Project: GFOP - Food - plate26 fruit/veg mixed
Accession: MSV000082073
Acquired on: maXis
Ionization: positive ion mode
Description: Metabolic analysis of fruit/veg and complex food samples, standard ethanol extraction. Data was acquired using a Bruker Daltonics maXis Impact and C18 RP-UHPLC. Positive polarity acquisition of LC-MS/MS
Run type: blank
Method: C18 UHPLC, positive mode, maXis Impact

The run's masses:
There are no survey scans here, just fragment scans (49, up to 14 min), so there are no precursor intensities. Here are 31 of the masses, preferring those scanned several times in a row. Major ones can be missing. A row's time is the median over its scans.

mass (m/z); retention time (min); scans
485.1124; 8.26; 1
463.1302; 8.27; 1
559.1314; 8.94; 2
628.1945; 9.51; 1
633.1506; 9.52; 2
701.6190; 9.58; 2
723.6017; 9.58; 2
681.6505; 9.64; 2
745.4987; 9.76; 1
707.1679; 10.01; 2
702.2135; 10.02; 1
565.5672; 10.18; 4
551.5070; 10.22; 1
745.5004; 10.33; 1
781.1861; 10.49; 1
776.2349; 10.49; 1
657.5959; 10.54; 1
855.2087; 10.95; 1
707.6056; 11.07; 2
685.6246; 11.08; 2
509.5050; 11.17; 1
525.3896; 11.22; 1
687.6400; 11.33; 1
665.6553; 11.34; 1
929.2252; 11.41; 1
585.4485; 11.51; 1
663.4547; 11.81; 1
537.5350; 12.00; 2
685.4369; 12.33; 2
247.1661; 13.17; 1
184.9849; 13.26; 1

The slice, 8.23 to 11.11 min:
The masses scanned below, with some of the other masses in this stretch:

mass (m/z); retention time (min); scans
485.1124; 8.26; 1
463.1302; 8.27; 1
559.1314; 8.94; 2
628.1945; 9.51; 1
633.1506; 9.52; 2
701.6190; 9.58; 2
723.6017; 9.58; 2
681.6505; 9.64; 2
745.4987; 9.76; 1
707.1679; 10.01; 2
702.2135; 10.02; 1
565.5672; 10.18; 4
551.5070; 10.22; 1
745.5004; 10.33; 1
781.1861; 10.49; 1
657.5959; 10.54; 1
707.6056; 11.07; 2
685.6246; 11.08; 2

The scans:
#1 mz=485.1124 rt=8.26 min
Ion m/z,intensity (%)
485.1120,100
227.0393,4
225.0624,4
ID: Ion formula C23H21F3N2NaO3S+; adduct and structure open. Another ion of the same compound would help confirm this.

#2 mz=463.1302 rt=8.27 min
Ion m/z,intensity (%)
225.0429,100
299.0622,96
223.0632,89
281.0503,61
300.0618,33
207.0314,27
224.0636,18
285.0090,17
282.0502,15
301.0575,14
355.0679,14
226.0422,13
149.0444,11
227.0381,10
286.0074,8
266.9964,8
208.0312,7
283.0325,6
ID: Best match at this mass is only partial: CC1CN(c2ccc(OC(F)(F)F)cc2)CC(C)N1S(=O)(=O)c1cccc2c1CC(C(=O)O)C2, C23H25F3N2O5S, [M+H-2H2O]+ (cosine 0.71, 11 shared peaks).

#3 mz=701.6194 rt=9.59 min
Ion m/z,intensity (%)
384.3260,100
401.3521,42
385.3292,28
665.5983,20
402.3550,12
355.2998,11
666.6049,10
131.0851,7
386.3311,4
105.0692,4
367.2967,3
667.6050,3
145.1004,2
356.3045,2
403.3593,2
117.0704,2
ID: Best ion formula, uncertain: C44H81N2O4+. Class: Fatty Acyls.
Ranked candidates for C44H80N2O4 [M+H]+:
- CCCCCCC(O)CCCCCCCCCCC(=O)NCc1cccc(CNC(=O)CCCCCCCCCCC(O)CCCCCC)c1 (0.28)
- CCCCCCC(O)CCCCCCCCCCC(=O)NCc1ccc(CNC(=O)CCCCCCCCCCC(O)CCCCCC)cc1 (0.17)
- CCCCCCCC(O)CCCCCCCCCC(=O)NCc1cccc(CNC(=O)CCCCCCCCCC(O)CCCCCCC)c1 (0.03)
- other (0.52)
Peak formulas, by exact mass:
- m/z 105.0692 C8H9+
- m/z 131.0851 C10H11+
- m/z 355.2998 C25H39O+
- m/z 384.3260 C26H42NO+
- m/z 401.3521 C26H45N2O+
- m/z 665.5983 C44H77N2O2+

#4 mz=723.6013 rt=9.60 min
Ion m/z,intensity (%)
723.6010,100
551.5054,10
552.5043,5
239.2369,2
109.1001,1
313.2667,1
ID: Best ion formula, uncertain: C44H80N2NaO4+. Another ion of the same compound would help confirm this.
Peak formulas, by exact mass:
- m/z 239.2369 C16H31O+
- m/z 723.6010 C44H80N2NaO4+ (precursor)

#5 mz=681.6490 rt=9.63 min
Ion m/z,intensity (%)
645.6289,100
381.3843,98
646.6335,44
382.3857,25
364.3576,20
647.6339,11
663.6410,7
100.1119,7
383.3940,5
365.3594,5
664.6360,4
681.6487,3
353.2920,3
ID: Tentatively CCCCCCC(O)CCCCCCCCCCC(=O)NCCCCCCNC(=O)CCCCCCCCCCC(O)CCCCCC or a related isomer (C42H84N2O4, [M+H]+). Class: Fatty Acyls.
Peak formulas, by exact mass:
- m/z 100.1119 C6H14N+
- m/z 364.3576 C24H46NO+
- m/z 381.3843 C24H49N2O+
- m/z 645.6289 C42H81N2O2+
- m/z 663.6410 C42H83N2O3+
- m/z 681.6487 C42H85N2O4+ (precursor)

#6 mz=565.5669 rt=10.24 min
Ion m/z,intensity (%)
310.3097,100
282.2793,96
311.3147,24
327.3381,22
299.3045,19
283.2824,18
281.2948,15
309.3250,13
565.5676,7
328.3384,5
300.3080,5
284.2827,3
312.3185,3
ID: Tentatively N-[2-(hexadecanoylamino)ethyl]octadecanamide, CCCCCCCCCCCCCCCCCC(=O)NCCNC(=O)CCCCCCCCCCCCCCC or a related isomer (C36H72N2O2, [M+H]+). Class: Fatty Acyls.
Ranked candidates for C36H72N2O2 [M+H]+:
- N-[2-(hexadecanoylamino)ethyl]octadecanamide, CCCCCCCCCCCCCCCCCC(=O)NCCNC(=O)CCCCCCCCCCCCCCC (0.43)
- other (0.57)
Peak formulas, by exact mass:
- m/z 281.2948 C18H37N2+
- m/z 282.2793 C18H36NO+
- m/z 299.3045 C18H39N2O+
- m/z 309.3250 C20H41N2+
- m/z 310.3097 C20H40NO+
- m/z 327.3381 C20H43N2O+
- m/z 565.5676 C36H73N2O2+ (precursor)

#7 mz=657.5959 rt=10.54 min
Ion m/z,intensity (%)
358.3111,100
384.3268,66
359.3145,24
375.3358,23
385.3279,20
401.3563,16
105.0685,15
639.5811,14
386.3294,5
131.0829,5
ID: Best ion formula, uncertain: C42H77N2O3+.
Peak formulas, by exact mass:
- m/z 105.0685 C8H9+
- m/z 358.3111 C24H40NO+
- m/z 375.3358 C24H43N2O+
- m/z 384.3268 C26H42NO+
- m/z 639.5811 C42H75N2O2+

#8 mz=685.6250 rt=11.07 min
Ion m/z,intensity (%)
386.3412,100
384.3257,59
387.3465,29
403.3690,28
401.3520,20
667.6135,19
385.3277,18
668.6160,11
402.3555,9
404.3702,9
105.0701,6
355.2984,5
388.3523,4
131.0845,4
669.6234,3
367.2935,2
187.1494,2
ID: Best ion formula, uncertain: C44H81N2O3+.
Ranked candidates for C44H80N2O3 [M+H]+:
- CCCCCCCCCCCCCCCCCC(=O)NCc1cccc(CNC(=O)CCCCCCCCCCC(O)CCCCCC)c1 (0.26)
- other (0.74)
Peak formulas, by exact mass:
- m/z 105.0701 C8H9+
- m/z 355.2984 C25H39O+
- m/z 384.3257 C26H42NO+
- m/z 386.3412 C26H44NO+
- m/z 401.3520 C26H45N2O+
- m/z 403.3690 C26H47N2O+
- m/z 667.6135 C44H79N2O2+

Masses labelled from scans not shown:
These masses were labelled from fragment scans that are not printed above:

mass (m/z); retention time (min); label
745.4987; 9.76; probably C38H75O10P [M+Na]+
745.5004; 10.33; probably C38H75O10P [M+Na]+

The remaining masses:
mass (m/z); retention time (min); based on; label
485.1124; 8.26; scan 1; probably C23H21F3N2NaO3S+
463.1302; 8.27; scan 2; no label
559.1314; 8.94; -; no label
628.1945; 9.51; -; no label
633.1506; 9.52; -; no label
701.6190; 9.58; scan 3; tentatively C44H81N2O4+
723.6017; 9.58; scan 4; tentatively C44H80N2NaO4+
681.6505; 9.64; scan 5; tentatively CCCCCCC(O)CCCCCCCCCCC(=O)NCCCCCCNC(=O)CCCCCCCCCCC(O)CCCCCC or an isomer, C42H84N2O4 [M+H]+, usually a lab contaminant
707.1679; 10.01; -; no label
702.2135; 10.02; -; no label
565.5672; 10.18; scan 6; tentatively N-[2-(hexadecanoylamino)ethyl]octadecanamide or an isomer, C36H72N2O2 [M+H]+, usually a lab contaminant
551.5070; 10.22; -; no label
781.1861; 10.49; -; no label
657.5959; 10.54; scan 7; tentatively C42H77N2O3+
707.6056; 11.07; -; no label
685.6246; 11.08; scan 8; tentatively C44H81N2O3+